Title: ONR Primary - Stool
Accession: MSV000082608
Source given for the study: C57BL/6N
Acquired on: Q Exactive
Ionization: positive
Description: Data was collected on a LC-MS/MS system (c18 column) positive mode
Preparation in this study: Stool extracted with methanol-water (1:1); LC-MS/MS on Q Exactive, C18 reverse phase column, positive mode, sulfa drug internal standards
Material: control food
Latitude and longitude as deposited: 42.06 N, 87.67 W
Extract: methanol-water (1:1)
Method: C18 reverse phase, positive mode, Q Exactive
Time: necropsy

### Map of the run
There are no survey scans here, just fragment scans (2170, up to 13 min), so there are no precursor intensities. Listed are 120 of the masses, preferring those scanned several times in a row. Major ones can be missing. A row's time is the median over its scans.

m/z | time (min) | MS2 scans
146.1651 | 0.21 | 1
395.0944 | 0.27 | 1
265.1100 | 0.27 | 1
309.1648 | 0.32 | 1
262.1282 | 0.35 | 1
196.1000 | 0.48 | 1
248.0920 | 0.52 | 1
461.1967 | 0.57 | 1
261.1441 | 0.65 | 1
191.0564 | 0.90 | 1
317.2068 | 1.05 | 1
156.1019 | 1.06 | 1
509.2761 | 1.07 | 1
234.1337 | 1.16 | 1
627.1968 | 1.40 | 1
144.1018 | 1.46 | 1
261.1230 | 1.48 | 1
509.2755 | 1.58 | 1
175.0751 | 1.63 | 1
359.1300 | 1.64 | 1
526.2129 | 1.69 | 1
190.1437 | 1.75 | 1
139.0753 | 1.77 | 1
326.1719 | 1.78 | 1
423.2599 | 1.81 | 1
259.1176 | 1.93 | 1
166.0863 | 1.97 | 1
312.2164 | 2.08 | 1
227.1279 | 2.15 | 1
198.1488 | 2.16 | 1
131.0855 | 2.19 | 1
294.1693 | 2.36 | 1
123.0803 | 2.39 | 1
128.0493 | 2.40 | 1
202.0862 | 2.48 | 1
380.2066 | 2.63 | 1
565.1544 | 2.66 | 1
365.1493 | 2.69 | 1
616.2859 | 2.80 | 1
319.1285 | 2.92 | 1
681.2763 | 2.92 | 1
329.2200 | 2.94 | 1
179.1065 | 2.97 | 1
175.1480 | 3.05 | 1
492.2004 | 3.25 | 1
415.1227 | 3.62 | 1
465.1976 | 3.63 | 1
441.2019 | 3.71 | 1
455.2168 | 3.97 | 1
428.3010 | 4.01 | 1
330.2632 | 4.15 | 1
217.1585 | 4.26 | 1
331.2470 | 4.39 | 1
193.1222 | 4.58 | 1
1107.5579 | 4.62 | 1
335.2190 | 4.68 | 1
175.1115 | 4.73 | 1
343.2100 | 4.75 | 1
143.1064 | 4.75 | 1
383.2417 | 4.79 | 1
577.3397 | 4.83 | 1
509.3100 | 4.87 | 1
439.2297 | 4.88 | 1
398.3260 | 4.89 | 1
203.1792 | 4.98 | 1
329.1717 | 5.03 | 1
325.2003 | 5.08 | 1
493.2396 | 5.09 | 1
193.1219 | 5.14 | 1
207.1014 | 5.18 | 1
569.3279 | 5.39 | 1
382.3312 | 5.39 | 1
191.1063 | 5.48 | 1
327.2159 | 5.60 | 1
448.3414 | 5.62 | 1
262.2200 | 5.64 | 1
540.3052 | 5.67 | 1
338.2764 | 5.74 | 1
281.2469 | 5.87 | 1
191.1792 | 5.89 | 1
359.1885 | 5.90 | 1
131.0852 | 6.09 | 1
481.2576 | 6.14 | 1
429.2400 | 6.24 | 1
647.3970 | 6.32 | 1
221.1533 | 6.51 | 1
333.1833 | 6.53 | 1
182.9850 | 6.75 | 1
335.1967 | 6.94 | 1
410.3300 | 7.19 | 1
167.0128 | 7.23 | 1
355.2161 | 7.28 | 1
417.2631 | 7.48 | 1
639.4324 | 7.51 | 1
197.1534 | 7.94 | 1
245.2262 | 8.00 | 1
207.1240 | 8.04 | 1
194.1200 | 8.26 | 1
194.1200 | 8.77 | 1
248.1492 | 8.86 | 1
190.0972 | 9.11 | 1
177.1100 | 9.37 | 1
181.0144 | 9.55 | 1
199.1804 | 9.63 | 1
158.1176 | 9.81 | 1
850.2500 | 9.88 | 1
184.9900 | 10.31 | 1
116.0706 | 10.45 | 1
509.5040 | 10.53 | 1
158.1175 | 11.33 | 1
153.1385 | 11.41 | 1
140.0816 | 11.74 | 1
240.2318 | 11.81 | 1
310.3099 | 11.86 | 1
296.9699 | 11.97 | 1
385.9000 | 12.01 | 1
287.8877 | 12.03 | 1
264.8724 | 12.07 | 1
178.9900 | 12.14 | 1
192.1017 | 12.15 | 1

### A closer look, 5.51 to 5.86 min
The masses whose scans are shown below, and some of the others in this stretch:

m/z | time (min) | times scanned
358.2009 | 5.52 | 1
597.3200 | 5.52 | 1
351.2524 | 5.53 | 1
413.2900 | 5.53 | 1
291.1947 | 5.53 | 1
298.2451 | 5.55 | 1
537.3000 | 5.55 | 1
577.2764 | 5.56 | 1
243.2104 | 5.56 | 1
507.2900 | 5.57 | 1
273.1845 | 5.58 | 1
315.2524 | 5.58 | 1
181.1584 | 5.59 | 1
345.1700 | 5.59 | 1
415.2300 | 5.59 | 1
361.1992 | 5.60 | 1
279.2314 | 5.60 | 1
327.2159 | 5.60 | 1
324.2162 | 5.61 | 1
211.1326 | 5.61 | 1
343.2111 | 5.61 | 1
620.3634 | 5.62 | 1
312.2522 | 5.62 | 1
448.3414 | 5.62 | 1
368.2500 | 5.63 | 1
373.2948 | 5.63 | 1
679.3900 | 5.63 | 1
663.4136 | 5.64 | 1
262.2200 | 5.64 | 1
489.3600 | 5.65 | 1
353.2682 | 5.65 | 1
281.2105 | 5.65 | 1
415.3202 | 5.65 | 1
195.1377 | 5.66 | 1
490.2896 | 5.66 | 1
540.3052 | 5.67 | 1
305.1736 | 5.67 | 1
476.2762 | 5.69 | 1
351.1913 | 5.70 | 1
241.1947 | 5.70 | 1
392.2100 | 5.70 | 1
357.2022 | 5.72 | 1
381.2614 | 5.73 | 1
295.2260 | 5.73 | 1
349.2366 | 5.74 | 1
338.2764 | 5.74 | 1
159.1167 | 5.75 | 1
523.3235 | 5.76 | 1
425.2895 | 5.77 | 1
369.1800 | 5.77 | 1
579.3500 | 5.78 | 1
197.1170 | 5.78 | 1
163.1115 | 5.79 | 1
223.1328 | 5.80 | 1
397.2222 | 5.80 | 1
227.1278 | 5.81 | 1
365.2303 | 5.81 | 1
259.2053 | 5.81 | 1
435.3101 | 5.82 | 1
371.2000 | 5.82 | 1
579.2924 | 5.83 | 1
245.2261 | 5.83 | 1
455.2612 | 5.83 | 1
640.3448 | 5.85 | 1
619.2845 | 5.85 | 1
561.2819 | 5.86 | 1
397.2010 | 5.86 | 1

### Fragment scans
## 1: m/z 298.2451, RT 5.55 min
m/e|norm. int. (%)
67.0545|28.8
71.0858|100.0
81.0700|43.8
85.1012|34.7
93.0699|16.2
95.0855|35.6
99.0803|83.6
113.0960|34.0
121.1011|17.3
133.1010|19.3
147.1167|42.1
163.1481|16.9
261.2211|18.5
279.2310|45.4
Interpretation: The ion is C18H33O3+. What was isolated is the M+1 isotope of that ion.

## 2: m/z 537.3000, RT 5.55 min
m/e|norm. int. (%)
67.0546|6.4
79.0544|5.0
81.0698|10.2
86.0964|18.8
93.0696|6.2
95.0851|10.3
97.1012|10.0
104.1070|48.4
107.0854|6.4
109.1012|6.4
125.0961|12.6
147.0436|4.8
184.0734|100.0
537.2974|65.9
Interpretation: Fragments with one fitting formula: 125.0961 C8H13O+, 104.1070 C5H14NO+, 95.0851 C7H11+, 86.0964 C5H12N+, 81.0698 C6H9+. Commonly read as 104.1070 (choline), though other structures fit.

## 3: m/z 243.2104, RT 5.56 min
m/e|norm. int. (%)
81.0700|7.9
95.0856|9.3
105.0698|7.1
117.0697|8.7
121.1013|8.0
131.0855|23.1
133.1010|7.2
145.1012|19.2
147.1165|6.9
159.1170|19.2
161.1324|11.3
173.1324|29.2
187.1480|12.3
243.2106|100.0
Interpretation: The ion is C18H27+.

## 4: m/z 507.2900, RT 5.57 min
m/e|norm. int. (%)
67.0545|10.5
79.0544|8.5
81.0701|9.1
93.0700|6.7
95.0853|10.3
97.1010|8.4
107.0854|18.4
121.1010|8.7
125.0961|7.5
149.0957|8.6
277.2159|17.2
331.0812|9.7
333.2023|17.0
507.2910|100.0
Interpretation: Ranked ion formulas (unconfirmed): C23H43N2O10+ 0.34. Fragments with one fitting formula: 121.1010 C9H13+, 107.0854 C8H11+, 95.0853 C7H11+, 81.0701 C6H9+, 67.0545 C5H7+.

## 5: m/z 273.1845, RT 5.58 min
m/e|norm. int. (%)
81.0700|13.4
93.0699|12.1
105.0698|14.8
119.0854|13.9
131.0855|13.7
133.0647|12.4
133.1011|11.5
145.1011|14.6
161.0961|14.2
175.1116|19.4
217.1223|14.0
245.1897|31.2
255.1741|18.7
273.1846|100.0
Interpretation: Assigned ions: 255.1741 C18H23O+, 245.1897 C17H25O+, 175.1116 C12H15O+, 161.0961 C11H13O+, 145.1011 C11H13+, 105.0698 C8H9+. The ion is C18H25O2+.

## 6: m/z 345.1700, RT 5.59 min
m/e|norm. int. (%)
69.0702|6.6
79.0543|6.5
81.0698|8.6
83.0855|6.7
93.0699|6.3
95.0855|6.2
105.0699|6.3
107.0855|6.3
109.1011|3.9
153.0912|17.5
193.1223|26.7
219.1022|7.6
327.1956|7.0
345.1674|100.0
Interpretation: Ion formula probably C20H25O5+. Another ion of the same compound would help confirm this.

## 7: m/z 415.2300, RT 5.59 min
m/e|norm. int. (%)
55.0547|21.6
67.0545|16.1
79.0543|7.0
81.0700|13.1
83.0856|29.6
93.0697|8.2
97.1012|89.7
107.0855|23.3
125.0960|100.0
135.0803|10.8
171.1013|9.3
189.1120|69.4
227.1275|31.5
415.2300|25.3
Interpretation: The ion is C21H35O8+.

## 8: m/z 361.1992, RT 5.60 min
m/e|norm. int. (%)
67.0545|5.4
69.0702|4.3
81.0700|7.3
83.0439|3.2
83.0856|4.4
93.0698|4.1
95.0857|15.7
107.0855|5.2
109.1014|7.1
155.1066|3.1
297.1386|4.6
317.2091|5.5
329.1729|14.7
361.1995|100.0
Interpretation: Losses from the precursor: CH4O to 329.1729, CO2 to 317.2091. Fragments with one fitting formula: 109.1014 C8H13+, 107.0855 C8H11+, 95.0857 C7H11+, 81.0700 C6H9+, 67.0545 C5H7+.

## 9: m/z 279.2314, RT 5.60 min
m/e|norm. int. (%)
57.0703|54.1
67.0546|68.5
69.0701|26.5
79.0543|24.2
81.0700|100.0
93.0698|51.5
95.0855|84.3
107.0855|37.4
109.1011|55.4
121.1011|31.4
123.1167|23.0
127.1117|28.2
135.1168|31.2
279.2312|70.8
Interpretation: The ion is C18H31O2+. Class: Fatty Acyls.

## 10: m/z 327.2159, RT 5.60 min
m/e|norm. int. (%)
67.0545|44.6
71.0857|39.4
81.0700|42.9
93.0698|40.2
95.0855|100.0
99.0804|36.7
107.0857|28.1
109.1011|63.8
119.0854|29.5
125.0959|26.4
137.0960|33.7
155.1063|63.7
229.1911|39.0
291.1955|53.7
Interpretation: Losses from the precursor: 2 H2O to 291.1955. Fragments with one fitting formula: 155.1063 C9H15O2+, 109.1011 C8H13+, 95.0855 C7H11+, 81.0700 C6H9+, 67.0545 C5H7+.

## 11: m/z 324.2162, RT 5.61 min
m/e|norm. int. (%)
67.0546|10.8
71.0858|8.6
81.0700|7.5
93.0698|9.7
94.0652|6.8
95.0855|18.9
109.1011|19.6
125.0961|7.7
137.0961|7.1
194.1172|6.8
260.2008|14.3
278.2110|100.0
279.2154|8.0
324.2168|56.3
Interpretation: Peaks explained: 278.2110 C17H28NO2+, 109.1011 C8H13+. Likely formula C18H29NO4 ([M+H]+, ion C18H30NO4+).
Chance of each structure for C18H29NO4 [M+H]+: CCCCCC(O)C=Cc1ocnc1CCCCCCC(=O)O, p=6%; 10-nitrooctadeca-9,12,15-trienoic acid, CCC=CCC=CCC(=CCCCCCCCC(=O)O)[N+](=O)[O-], p=4%; not listed, p=90%

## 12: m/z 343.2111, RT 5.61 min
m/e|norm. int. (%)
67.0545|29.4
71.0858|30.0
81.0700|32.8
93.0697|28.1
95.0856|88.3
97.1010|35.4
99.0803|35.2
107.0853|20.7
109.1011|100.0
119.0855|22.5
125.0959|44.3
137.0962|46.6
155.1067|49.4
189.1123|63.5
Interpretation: Assigned product ions: 189.1123 C9H17O4+, 155.1067 C9H15O2+, 137.0962 C9H13O+, 125.0959 C8H13O+, 109.1011 C8H13+, 95.0856 C7H11+. The ion is C18H31O6+.

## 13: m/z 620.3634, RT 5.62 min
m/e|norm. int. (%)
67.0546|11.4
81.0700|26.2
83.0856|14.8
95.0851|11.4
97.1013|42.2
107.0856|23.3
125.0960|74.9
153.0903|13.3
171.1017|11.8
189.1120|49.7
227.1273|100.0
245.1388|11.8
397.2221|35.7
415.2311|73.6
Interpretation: Fragments: 415.2311 C21H35O8+, 227.1273 C12H19O4+, 125.0960 C8H13O+. Ion formula probably C30H54NO12+.

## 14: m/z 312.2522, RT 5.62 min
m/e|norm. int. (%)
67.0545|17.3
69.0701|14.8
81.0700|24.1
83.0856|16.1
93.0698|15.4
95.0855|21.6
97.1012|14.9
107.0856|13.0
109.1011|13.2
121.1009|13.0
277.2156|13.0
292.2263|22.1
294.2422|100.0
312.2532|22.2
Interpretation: Fragment formulas: 294.2422 C18H32NO2+, 95.0855 C7H11+, 81.0700 C6H9+, 67.0545 C5H7+. Level 3: related to FA 18:3;O, with +H3N (+17.0265 Da). 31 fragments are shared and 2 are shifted. Ion formula C18H34NO3+. Treat the relationship as a lead only.

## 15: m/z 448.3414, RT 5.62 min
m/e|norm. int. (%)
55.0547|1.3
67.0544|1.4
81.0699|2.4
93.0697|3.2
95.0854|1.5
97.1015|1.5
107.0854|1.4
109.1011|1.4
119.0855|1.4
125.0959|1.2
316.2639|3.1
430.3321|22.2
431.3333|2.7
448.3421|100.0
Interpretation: Fragment formulas: 430.3321 C27H44NO3+, 316.2639 C21H34NO+, 97.1015 C7H13+, 95.0854 C7H11+, 93.0697 C7H9+, 81.0699 C6H9+. The ion is C27H46NO4+.

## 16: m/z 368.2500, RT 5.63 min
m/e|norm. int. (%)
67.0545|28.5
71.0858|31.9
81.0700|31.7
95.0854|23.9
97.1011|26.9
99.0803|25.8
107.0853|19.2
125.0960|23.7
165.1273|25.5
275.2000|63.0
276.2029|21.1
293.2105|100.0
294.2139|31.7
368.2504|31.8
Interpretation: Fragments with one fitting formula: 99.0803 C6H11O+, 97.1011 C7H13+, 81.0700 C6H9+, 71.0858 C5H11+, 67.0545 C5H7+.

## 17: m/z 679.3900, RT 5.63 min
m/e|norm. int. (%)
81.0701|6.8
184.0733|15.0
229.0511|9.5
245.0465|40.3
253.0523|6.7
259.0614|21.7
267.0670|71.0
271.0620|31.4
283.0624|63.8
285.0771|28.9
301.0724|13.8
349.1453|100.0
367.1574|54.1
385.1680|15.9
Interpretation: Fragments with one fitting formula: 81.0701 C6H9+.

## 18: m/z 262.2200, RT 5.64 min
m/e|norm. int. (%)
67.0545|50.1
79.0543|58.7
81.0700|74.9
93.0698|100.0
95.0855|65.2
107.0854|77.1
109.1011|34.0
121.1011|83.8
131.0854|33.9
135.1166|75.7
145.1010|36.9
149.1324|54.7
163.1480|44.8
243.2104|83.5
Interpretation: Unknown.

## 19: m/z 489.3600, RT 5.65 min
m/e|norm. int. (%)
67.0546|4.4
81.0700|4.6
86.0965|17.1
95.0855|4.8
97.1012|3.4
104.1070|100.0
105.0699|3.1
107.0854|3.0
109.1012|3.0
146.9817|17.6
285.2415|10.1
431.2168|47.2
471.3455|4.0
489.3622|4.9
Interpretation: Fragments with one fitting formula: 104.1070 C5H14NO+, 86.0965 C5H12N+. Commonly read as 104.1070 (choline), 86.0965 (leucine or isoleucine immonium), though other structures fit.

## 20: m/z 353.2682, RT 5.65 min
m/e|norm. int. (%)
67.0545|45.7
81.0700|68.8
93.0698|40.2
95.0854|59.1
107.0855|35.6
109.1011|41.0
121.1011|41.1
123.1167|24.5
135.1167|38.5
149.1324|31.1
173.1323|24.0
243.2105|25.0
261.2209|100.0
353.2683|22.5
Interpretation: The ion is C21H37O4+. Class: Fatty Acyls.

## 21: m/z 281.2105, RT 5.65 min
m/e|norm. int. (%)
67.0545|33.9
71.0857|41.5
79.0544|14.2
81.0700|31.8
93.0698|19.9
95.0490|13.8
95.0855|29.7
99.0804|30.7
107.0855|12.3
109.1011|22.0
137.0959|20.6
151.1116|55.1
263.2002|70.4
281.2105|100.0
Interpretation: Fragment formulas: 263.2002 C17H27O2+, 151.1116 C10H15O+, 71.0857 C5H11+, 67.0545 C5H7+. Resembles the [M+H-H2O]+ spectrum of FA 18:2;O (m/z 279.2319); the precursor differs by +O -CH2. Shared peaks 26, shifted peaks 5. That gives C17H29O3+. The scaffold is a hypothesis.

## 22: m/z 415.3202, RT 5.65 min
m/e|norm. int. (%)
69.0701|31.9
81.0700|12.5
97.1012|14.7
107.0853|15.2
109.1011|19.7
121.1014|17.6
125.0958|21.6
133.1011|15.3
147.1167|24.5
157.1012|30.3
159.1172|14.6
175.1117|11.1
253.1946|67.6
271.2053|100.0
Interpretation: Fragment formulas: 271.2053 C19H27O+, 253.1946 C19H25+. Formula C27H42O3, ion [M+H]+. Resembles diosgenin (CC1CCC2(OC1)OC1CC3C4CC=C5CC(O)CCC5(C)C4CCC3(C)C1C2C) but not peak for peak; possibly an isomer. Compound class: Lipids and lipid-like molecules > Prenol lipids.

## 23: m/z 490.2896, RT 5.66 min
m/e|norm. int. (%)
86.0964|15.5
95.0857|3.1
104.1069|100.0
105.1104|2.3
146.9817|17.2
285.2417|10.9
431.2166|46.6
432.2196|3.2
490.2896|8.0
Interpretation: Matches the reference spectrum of LPC 14:0: C22H46NO7P, ion [M+Na]+. Belongs to lysophosphatidylcholine.

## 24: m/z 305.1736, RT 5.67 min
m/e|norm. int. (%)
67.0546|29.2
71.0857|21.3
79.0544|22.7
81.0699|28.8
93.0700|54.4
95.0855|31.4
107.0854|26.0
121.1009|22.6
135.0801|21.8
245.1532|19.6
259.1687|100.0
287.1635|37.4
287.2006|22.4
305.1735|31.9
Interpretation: Fragments: 259.1687 C17H23O2+, 93.0700 C7H9+. The ion is C18H25O4+.

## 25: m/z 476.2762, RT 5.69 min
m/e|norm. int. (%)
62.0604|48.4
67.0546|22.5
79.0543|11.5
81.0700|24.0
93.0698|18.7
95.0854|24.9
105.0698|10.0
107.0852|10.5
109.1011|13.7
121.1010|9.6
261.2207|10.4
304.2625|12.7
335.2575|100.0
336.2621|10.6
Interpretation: Fragments: 335.2575 C21H35O3+, 62.0604 C2H8NO+. Lipid: LPE 18:3 (C23H42NO7P, [M+H]+).

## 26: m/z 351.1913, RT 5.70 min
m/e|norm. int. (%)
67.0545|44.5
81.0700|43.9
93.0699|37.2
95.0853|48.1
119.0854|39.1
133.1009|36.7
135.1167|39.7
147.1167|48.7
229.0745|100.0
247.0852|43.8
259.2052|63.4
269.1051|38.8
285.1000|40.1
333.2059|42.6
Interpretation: Fragments with one fitting formula: 147.1167 C11H15+, 135.1167 C10H15+, 95.0853 C7H11+, 81.0700 C6H9+, 67.0545 C5H7+.

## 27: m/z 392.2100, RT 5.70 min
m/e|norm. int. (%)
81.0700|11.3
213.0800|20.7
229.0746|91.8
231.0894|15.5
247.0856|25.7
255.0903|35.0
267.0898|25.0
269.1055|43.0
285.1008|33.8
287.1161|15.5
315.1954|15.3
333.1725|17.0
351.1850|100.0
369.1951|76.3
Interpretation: Likely iron adduct ion: FeC18H37N2O2Na+.

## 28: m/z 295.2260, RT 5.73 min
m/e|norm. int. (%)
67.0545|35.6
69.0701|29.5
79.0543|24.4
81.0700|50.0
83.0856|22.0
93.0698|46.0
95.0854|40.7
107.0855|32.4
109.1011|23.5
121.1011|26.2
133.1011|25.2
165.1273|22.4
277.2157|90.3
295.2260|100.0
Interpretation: The ion is C18H31O3+.

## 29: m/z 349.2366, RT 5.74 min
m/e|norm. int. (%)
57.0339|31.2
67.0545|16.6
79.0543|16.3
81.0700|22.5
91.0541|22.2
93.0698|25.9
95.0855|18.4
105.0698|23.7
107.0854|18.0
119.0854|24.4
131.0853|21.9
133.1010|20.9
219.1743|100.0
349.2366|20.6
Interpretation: Peaks explained: 219.1743 C15H23O+, 57.0339 C3H5O+. The ion is C21H33O4+.

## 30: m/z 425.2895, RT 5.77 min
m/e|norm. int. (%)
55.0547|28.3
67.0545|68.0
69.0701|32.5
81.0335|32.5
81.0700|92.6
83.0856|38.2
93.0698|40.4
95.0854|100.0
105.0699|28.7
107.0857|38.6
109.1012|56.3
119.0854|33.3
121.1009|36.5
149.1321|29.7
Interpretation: Fragments: 95.0854 C7H11+, 81.0700 C6H9+, 67.0545 C5H7+. The ion is C24H41O6+.

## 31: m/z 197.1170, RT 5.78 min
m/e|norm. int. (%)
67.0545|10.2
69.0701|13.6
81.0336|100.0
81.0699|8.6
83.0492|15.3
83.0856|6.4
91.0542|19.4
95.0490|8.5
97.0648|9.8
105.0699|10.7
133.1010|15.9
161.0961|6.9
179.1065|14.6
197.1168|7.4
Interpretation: Fragment formulas: 133.1010 C10H13+, 91.0542 C7H7+, 83.0492 C5H7O+, 81.0336 C5H5O+. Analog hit: Dihydrojasmonic Acid | CCCCCC1C(=O)CCC1CC(=O)O | [M+H-H2O]+ | delta +1.9793 | +O -CH2. (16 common, 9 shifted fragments) That gives C11H17O3+. The scaffold is a hypothesis.

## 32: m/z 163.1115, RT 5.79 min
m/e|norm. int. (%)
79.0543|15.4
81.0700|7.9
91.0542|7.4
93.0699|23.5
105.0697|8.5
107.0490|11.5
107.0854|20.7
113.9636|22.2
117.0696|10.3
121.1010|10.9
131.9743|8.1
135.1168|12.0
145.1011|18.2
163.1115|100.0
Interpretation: The ion is C11H15O+.

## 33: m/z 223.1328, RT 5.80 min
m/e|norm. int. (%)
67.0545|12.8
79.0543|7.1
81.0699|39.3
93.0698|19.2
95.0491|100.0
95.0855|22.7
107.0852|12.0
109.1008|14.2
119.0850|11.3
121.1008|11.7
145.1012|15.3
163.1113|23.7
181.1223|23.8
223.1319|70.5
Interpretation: Fragment formulas: 181.1223 C11H17O2+, 163.1113 C11H15O+, 95.0491 C6H7O+, 81.0699 C6H9+. The ion is C13H19O3+.

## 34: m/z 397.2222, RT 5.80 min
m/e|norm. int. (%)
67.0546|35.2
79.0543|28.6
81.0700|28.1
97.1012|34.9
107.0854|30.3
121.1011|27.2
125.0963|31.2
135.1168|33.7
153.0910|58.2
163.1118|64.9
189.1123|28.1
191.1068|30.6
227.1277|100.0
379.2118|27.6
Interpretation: Ion formula probably C21H33O7+. This scan alone may not settle the call.

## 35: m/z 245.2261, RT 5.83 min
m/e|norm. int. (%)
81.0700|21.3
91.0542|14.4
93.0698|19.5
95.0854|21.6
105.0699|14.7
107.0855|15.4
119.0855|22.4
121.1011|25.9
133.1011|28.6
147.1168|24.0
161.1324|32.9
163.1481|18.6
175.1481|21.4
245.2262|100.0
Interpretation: The ion is C18H29+.

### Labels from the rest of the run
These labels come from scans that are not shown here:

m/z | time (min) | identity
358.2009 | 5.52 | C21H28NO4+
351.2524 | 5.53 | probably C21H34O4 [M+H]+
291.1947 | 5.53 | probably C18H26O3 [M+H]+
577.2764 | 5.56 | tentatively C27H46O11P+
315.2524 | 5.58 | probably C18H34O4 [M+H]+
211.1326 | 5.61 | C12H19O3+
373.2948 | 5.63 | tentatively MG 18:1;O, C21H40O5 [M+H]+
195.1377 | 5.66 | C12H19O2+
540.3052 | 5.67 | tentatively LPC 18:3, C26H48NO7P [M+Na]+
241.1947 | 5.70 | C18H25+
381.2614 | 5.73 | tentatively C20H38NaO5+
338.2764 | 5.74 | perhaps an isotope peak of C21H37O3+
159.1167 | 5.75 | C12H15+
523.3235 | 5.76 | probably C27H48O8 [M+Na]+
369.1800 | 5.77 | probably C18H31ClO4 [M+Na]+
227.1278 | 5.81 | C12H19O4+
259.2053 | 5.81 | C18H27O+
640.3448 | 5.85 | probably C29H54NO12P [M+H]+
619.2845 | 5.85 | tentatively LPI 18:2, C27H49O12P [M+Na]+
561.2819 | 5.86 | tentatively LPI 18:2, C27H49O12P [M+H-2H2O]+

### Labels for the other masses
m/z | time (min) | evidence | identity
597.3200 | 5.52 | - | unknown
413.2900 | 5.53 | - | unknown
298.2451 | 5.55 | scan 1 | perhaps an isotope peak of C18H33O3+
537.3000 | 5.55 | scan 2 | unknown
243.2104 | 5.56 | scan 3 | C18H27+
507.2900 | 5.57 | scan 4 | unknown
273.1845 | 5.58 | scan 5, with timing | probably [M+H-H2O]+ of the molecule that gives 291.1947 (C18H26O3)
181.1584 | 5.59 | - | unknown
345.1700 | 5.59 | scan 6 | tentatively C20H25O5+
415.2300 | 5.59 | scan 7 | C21H35O8+
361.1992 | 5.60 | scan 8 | unknown
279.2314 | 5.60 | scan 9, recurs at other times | C18H31O2+ (perhaps background, or a peak's tail)
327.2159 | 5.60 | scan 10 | unknown
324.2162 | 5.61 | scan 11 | probably C18H29NO4 [M+H]+
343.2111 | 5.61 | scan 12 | C18H31O6+
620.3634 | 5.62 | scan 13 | tentatively C30H54NO12+
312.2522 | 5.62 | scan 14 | C18H34NO3+
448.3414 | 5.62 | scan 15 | C27H46NO4+
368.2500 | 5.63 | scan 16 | unknown
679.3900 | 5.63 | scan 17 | unknown
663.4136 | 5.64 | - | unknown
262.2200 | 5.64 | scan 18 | unknown
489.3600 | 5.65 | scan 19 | unknown
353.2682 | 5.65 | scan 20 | C21H37O4+
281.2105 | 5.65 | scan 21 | C17H29O3+
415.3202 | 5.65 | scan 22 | tentatively diosgenin or an isomer, C27H42O3 [M+H]+
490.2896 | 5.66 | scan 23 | putatively LPC 14:0, C22H46NO7P [M+Na]+
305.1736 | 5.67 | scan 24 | C18H25O4+
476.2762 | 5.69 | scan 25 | LPE 18:3, C23H42NO7P [M+H]+
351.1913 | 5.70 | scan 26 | unknown
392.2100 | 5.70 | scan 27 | probably an iron adduct ion
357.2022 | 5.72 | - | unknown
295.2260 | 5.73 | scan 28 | C18H31O3+
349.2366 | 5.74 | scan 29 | C21H33O4+
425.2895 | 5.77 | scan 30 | C24H41O6+
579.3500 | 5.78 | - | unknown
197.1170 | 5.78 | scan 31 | C11H17O3+
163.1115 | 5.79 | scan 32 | C11H15O+
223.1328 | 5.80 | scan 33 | C13H19O3+
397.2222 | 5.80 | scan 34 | tentatively C21H33O7+
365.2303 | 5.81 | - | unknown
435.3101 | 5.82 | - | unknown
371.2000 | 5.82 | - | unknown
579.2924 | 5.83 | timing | probably [M+H-H2O]+ of the molecule that gives 561.2819 (tentatively LPI 18:2)
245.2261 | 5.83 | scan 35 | C18H29+
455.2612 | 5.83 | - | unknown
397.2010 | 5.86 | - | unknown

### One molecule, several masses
- At 5.53 min, 2 masses probably come from one molecule, C18H26O3: 291.1947 [M+H]+ and 273.1845 [M+H-H2O]+.
- At 5.86 min, 2 masses probably come from one molecule, tentatively LPI 18:2 (C27H49O12P): 561.2819 [M+H-2H2O]+ and 579.2924 [M+H-H2O]+.